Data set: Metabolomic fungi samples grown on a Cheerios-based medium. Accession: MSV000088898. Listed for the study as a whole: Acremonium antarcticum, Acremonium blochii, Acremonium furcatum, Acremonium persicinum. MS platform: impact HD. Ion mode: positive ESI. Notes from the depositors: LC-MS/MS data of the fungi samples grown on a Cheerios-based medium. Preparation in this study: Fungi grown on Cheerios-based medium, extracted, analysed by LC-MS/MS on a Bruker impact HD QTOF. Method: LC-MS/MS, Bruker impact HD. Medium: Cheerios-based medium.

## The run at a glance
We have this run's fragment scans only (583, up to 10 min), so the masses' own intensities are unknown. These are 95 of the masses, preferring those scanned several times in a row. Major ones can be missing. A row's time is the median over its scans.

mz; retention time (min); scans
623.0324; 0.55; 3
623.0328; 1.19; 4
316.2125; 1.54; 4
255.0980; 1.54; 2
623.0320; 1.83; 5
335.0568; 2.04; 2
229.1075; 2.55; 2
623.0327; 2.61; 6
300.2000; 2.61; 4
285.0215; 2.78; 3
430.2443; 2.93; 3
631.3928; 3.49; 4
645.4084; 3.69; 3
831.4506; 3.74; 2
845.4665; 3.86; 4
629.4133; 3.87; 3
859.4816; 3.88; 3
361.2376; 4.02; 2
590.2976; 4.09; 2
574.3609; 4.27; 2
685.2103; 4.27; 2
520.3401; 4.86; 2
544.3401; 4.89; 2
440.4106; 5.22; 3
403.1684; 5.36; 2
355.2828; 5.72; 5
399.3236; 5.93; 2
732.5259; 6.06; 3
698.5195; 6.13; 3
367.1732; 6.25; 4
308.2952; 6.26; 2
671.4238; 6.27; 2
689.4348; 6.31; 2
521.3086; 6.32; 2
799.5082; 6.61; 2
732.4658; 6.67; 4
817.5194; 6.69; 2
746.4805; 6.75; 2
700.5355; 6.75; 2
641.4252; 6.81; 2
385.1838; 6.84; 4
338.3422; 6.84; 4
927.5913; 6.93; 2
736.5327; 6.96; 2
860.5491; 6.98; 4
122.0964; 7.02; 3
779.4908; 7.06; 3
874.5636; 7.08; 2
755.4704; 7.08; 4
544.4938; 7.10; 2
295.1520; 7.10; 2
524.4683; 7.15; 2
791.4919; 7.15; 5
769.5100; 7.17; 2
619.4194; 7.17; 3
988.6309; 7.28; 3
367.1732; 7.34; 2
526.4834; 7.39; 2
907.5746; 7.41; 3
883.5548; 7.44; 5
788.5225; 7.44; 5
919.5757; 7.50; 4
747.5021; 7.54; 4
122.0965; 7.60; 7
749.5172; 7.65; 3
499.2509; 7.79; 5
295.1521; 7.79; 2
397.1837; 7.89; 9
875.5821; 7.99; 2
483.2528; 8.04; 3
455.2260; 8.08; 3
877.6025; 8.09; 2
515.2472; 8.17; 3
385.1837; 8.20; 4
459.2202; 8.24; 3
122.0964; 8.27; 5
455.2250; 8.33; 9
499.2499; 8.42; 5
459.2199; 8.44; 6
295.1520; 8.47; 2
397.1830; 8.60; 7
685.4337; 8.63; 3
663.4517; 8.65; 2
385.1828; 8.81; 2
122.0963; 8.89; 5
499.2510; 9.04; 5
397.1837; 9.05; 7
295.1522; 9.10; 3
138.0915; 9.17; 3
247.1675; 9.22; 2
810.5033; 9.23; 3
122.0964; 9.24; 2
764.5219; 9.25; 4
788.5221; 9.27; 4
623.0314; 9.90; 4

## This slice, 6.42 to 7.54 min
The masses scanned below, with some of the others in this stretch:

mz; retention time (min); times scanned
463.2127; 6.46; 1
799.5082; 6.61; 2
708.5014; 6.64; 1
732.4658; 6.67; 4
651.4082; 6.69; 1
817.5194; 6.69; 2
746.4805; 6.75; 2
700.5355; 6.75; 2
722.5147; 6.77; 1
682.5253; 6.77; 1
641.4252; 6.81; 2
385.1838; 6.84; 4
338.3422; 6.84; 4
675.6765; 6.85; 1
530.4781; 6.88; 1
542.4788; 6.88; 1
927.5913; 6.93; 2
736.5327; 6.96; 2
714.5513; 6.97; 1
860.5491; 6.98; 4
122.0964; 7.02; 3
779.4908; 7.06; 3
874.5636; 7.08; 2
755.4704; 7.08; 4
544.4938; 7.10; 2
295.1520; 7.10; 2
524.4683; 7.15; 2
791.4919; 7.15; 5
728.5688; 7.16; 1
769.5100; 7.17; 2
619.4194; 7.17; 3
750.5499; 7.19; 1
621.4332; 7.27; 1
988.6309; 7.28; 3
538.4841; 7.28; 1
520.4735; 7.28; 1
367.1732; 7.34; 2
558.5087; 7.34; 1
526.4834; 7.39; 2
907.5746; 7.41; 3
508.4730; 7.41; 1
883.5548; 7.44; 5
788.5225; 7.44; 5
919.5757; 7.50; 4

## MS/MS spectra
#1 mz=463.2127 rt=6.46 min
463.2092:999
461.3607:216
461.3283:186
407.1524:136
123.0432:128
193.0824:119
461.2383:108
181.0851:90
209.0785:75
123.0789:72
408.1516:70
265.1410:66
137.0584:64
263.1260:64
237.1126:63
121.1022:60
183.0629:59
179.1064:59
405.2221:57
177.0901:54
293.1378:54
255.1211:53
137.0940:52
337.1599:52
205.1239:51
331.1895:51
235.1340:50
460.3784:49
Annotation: Fragments with one fitting formula: 121.1022 C9H13+. No formula scored well. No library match.

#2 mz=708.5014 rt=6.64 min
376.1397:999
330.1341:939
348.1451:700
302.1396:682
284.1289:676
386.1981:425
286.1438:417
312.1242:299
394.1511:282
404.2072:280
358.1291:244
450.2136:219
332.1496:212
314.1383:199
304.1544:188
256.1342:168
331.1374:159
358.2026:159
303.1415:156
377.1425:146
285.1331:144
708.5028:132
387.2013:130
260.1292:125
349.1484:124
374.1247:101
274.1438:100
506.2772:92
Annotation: Tentative formulas, best first: C40H71NO7P+, score 0.09. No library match.

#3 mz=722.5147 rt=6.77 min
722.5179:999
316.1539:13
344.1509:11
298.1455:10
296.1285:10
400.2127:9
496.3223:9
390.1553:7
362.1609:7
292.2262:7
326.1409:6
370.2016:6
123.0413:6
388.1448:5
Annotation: Probably HexCer 33:2;O3, C39H73NO9, as [M+Na]+. Another ion of the same compound would help confirm this.
Peaks: 296.1285 = C18H18NO3+ | 298.1455 = C18H20NO3+ | 316.1539 = C18H22NO4+ | 370.2016 = C22H28NO4+ | 722.5179 = C39H73NNaO9+ (precursor)

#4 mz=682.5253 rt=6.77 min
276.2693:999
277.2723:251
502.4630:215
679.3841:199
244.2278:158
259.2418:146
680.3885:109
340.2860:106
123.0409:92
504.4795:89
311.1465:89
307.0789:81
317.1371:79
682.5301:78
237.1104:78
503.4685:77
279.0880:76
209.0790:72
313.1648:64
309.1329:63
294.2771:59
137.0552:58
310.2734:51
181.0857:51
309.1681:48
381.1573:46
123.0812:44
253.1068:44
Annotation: Ion formula C39H72NO8+; adduct and structure open. Class: Sphingolipids.
Peaks: 123.0812 = C8H11O+ | 181.0857 = C10H13O3+ | 237.1104 = C13H17O4+ | 244.2278 = C14H30NO2+ | 253.1068 = C13H17O5+ | 259.2418 = C19H31+ | 276.2693 = C19H34N+ | 294.2771 = C19H36NO+ | 309.1329 = C16H21O6+ | 309.1681 = C17H25O5+ | 310.2734 = C19H36NO2+ | 311.1465 = C16H23O6+ | 313.1648 = C16H25O6+ | 317.1371 = C18H21O5+ | 340.2860 = C20H38NO3+ | 502.4630 = C33H60NO2+ | 504.4795 = C33H62NO2+ | 682.5301 = C39H72NO8+ (precursor)

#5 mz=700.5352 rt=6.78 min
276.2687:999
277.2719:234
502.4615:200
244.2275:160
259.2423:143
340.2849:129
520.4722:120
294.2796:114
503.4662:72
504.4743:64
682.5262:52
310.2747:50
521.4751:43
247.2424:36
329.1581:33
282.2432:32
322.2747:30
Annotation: Comes out with scan 3, and together they fit one molecule, C39H73NO9, as [M+Na]+ there and [M+H]+ here. [M+H]+ of HexCer 33:2;O3, C39H73NO9.
Peaks: 244.2275 = C14H30NO2+ | 259.2423 = C19H31+ | 276.2687 = C19H34N+ | 294.2796 = C19H36NO+ | 310.2747 = C19H36NO2+ | 340.2849 = C20H38NO3+ | 502.4615 = C33H60NO2+ | 504.4743 = C33H62NO2+ | 520.4722 = C33H62NO3+ | 682.5262 = C39H72NO8+ (H2O lost)

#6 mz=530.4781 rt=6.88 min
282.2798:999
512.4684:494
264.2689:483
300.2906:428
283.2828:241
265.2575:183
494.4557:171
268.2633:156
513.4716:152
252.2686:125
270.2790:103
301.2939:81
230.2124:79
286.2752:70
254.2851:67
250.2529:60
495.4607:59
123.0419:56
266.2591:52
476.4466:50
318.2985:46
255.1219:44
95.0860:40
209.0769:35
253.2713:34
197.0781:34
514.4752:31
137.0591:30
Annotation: Probably Cer 31:0;O4, C31H63NO5, as [M+H]+.
Peaks: 230.2124 = C13H28NO2+ | 250.2529 = C17H32N+ | 252.2686 = C17H34N+ | 254.2851 = C17H36N+ | 264.2689 = C18H34N+ | 268.2633 = C17H34NO+ | 270.2790 = C17H36NO+ | 282.2798 = C18H36NO+ | 286.2752 = C17H36NO2+ | 300.2906 = C18H38NO2+ | 318.2985 = C18H40NO3+ | 476.4466 = C31H58NO2+ (3 H2O lost) | 494.4557 = C31H60NO3+ (2 H2O lost) | 512.4684 = C31H62NO4+ (H2O lost)

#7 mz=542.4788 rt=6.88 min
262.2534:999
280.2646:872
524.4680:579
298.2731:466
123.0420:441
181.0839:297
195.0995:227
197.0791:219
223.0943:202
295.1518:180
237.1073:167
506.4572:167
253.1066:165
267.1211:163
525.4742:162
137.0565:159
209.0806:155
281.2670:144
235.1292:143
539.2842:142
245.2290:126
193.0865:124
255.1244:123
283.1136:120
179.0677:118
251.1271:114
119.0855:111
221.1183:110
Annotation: Tentative composition C32H64NO5+.
Peaks: 119.0855 = C9H11+ | 193.0865 = C11H13O3+ | 195.0995 = C11H15O3+ | 197.0791 = C10H13O4+ | 221.1183 = C13H17O3+ | 262.2534 = C18H32N+ | 280.2646 = C18H34NO+ | 298.2731 = C18H36NO2+ | 506.4572 = C32H60NO3+ (2 H2O lost) | 524.4680 = C32H62NO4+ (H2O lost)

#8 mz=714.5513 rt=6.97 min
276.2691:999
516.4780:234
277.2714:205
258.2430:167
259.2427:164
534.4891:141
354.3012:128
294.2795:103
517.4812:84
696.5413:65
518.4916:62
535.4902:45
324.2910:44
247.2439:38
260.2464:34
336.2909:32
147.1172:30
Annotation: C40H76NO9+; most likely C40H75NO9 as [M+H]+. No structure assigned. Class: Sphingolipids.
Peaks: 258.2430 = C15H32NO2+ | 259.2427 = C19H31+ | 276.2691 = C19H34N+ | 294.2795 = C19H36NO+ | 324.2910 = C20H38NO2+ | 354.3012 = C21H40NO3+ | 516.4780 = C34H62NO2+ | 518.4916 = C34H64NO2+ | 534.4891 = C34H64NO3+ | 696.5413 = C40H74NO8+ (H2O lost)

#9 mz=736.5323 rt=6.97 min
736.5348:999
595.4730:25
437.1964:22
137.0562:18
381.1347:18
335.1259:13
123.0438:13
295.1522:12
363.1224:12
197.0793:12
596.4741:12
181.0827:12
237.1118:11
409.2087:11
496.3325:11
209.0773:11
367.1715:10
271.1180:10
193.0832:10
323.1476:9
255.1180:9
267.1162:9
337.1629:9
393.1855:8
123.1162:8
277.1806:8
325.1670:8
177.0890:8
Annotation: Elutes with scan 8, and the two masses fit one molecule, C40H75NO9, as [M+H]+ there and [M+Na]+ here. Probably HexCer 34:2;O3, C40H75NO9, as [M+Na]+. Another ion of the same compound would help confirm this.
Peaks: 123.1162 = C9H15+ | 177.0890 = C9H14NaO2+ | 181.0827 = C8H14NaO3+ | 193.0832 = C9H14NaO3+ | 237.1118 = C13H17O4+ | 267.1162 = C21H15+ | 271.1180 = C13H19O6+ | 277.1806 = C17H25O3+ | 736.5348 = C40H75NNaO9+ (precursor)

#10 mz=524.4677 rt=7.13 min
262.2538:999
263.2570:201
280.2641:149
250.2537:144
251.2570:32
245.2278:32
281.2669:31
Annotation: Best formula C32H61NO4 as [M+H]+; not identified further.
Peaks: 250.2537 = C17H32N+ | 262.2538 = C18H32N+ | 280.2641 = C18H34NO+

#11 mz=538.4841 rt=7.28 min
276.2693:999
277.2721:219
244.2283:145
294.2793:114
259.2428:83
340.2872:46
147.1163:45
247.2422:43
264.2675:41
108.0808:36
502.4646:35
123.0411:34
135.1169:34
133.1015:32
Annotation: Tentative composition C33H64NO4+. Another ion of the same compound would help confirm this.
Peaks: 147.1163 = C11H15+ | 244.2283 = C14H30NO2+ | 247.2422 = C18H31+ | 259.2428 = C19H31+ | 264.2675 = C18H34N+ | 276.2693 = C19H34N+ | 294.2793 = C19H36NO+

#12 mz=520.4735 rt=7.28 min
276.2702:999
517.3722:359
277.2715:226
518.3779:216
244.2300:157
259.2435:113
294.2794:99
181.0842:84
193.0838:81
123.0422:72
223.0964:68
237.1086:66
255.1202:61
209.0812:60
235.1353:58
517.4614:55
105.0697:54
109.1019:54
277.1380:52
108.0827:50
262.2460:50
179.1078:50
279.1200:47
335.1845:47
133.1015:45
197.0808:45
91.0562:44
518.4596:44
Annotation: C33H62NO3+; most likely C33H61NO3 as [M+H]+. No structure assigned.
Peaks: 105.0697 = C8H9+ | 109.1019 = C8H13+ | 133.1015 = C10H13+ | 181.0842 = C10H13O3+ | 259.2435 = C19H31+ | 276.2702 = C19H34N+ | 294.2794 = C19H36NO+

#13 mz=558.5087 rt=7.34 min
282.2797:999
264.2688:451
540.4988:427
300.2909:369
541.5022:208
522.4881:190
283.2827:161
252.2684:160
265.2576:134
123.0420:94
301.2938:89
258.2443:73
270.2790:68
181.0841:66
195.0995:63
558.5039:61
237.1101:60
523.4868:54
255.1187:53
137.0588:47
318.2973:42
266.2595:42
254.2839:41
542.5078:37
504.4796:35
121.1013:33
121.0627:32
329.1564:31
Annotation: Probably Cer 33:0;O4, C33H67NO5, as [M+H]+.
Peaks: 181.0841 = C10H13O3+ | 195.0995 = C11H15O3+ | 252.2684 = C17H34N+ | 254.2839 = C17H36N+ | 258.2443 = C15H32NO2+ | 264.2688 = C18H34N+ | 270.2790 = C17H36NO+ | 282.2797 = C18H36NO+ | 300.2909 = C18H38NO2+ | 318.2973 = C18H40NO3+ | 522.4881 = C33H64NO3+ (2 H2O lost) | 540.4988 = C33H66NO4+ (H2O lost) | 558.5039 = C33H68NO5+ (precursor)

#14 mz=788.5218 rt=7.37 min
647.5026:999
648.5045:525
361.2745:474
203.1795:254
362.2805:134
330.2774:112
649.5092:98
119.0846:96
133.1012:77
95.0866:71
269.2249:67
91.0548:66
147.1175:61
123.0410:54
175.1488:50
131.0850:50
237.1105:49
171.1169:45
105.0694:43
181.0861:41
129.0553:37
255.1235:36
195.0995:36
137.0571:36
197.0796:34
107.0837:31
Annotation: phosphatidylethanolamine; PE 40:8; C45H74NO8P; [M+H]+.
Peaks: 91.0548 = C7H7+ | 95.0866 = C7H11+ | 105.0694 = C8H9+ | 119.0846 = C9H11+ | 131.0850 = C10H11+ | 133.1012 = C10H13+ | 147.1175 = C11H15+ | 171.1169 = C13H15+ | 175.1488 = C13H19+ | 181.0861 = C10H13O3+ | 203.1795 = C15H23+ | 237.1105 = C13H17O4+ | 269.2249 = C20H29+ | 330.2774 = C22H36NO+ | 361.2745 = C23H37O3+ | 647.5026 = C43H67O4+

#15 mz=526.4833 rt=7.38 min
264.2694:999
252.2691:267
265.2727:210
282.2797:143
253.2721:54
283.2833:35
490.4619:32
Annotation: Ion formula C32H64NO4+; adduct and structure open.
Peaks: 252.2691 = C17H34N+ | 264.2694 = C18H34N+ | 282.2797 = C18H36NO+

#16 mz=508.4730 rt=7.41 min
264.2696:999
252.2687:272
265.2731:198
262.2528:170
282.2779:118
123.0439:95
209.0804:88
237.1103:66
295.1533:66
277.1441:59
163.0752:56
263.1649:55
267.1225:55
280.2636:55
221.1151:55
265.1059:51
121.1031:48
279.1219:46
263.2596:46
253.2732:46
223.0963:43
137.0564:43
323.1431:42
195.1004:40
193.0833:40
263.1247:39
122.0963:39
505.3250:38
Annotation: ceramide; Cer 18:1;O2/14:1; C32H61NO3; [M+H]+.
Peaks: 163.0752 = C10H11O2+ | 195.1004 = C11H15O3+ | 252.2687 = C17H34N+ | 262.2528 = C18H32N+ | 264.2696 = C18H34N+ | 280.2636 = C18H34NO+ | 282.2779 = C18H36NO+

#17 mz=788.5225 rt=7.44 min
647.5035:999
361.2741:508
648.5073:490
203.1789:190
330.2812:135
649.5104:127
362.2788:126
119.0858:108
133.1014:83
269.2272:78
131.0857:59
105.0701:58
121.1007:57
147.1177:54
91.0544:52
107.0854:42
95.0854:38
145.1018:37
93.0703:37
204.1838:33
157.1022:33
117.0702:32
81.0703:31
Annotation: Fragments are those of a phosphatidylethanolamine. Mass fits PE 40:8, C45H74NO8P, as [M+H]+.
Peaks: 91.0544 = C7H7+ | 105.0701 = C8H9+ | 107.0854 = C8H11+ | 119.0858 = C9H11+ | 121.1007 = C9H13+ | 131.0857 = C10H11+ | 133.1014 = C10H13+ | 147.1177 = C11H15+ | 203.1789 = C15H23+ | 269.2272 = C20H29+ | 361.2741 = C23H37O3+ | 647.5035 = C43H67O4+

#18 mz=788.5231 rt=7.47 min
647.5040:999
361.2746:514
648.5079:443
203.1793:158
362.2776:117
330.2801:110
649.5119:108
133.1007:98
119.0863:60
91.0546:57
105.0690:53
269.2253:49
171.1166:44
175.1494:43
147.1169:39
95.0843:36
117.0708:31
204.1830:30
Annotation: Level 3: PE 40:8 | C45H74NO8P | [M+H]+.
Peaks: 91.0546 = C7H7+ | 105.0690 = C8H9+ | 119.0863 = C9H11+ | 133.1007 = C10H13+ | 171.1166 = C13H15+ | 203.1793 = C15H23+ | 269.2253 = C20H29+ | 330.2801 = C22H36NO+ | 361.2746 = C23H37O3+ | 647.5040 = C43H67O4+

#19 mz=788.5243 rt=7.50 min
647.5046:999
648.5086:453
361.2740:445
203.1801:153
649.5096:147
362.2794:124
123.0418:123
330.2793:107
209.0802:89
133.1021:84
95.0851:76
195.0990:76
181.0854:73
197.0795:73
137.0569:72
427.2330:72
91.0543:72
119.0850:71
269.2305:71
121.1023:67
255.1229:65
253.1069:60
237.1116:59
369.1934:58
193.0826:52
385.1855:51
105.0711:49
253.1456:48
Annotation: phosphatidylethanolamine; PE 40:8; C45H74NO8P; [M+H]+.
Peaks: 91.0543 = C7H7+ | 95.0851 = C7H11+ | 119.0850 = C9H11+ | 133.1021 = C10H13+ | 181.0854 = C10H13O3+ | 197.0795 = C10H13O4+ | 203.1801 = C15H23+ | 237.1116 = C13H17O4+ | 253.1069 = C13H17O5+ | 255.1229 = C13H19O5+ | 330.2793 = C22H36NO+ | 361.2740 = C23H37O3+ | 647.5046 = C43H67O4+

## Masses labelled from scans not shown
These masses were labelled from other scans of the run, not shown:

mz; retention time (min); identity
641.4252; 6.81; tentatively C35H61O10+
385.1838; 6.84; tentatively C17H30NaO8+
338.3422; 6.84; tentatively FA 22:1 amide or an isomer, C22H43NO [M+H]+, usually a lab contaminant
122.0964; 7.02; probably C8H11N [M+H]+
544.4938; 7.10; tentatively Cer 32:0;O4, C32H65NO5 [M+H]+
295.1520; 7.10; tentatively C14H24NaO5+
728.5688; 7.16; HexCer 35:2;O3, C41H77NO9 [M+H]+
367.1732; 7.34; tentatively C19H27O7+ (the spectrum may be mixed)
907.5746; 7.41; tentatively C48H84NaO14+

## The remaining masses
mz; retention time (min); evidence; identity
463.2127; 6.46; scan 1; not assigned
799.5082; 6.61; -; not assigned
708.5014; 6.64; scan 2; not assigned
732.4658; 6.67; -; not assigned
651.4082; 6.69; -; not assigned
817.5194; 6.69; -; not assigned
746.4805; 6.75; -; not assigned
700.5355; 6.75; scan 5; HexCer 33:2;O3, C39H73NO9 [M+H]+
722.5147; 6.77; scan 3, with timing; probably [M+Na]+ of the molecule that gives 700.5355 (HexCer 33:2;O3)
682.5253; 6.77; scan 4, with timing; probably [M+H-H2O]+ of the molecule that gives 700.5355 (HexCer 33:2;O3)
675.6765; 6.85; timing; probably [2M+H]+ of the molecule that gives 338.3422 (tentatively FA 22:1 amide or an isomer), usually a lab contaminant
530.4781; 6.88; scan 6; likely Cer 31:0;O4, C31H63NO5 [M+H]+
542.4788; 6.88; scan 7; tentatively C32H64NO5+
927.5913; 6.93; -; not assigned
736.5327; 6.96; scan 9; likely HexCer 34:2;O3, C40H75NO9 [M+Na]+
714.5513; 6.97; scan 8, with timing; probably [M+H]+ of the molecule that gives 736.5327 (likely HexCer 34:2;O3)
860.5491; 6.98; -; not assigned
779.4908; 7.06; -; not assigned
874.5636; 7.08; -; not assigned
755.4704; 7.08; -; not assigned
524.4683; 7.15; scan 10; probably C32H61NO4 [M+H]+
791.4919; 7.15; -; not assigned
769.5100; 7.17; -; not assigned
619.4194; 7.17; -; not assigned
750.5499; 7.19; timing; probably [M+Na]+ of the molecule that gives 728.5688 (HexCer 35:2;O3)
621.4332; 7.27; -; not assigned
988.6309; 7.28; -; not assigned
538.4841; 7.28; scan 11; tentatively C33H64NO4+
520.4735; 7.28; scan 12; probably C33H61NO3 [M+H]+
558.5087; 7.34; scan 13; likely Cer 33:0;O4, C33H67NO5 [M+H]+
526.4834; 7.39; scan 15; C32H64NO4+
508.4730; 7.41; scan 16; Cer 18:1;O2/14:1, C32H61NO3 [M+H]+
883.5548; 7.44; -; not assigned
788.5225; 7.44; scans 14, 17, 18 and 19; PE 40:8, C45H74NO8P [M+H]+
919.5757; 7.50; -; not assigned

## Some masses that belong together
- At 6.75 min, 3 masses probably come from one molecule, HexCer 33:2;O3 (C39H73NO9): 700.5355 [M+H]+, 722.5147 [M+Na]+ and 682.5253 [M+H-H2O]+.
- At 6.84 min, 2 masses probably come from one molecule, tentatively FA 22:1 amide or an isomer (C22H43NO), usually a lab contaminant: 338.3422 [M+H]+ and 675.6765 [2M+H]+.
- At 6.96 min, 2 masses probably come from one molecule, likely HexCer 34:2;O3 (C40H75NO9): 736.5327 [M+Na]+ and 714.5513 [M+H]+.
- At 7.16 min, 2 masses probably come from one molecule, HexCer 35:2;O3 (C41H77NO9): 728.5688 [M+H]+ and 750.5499 [M+Na]+.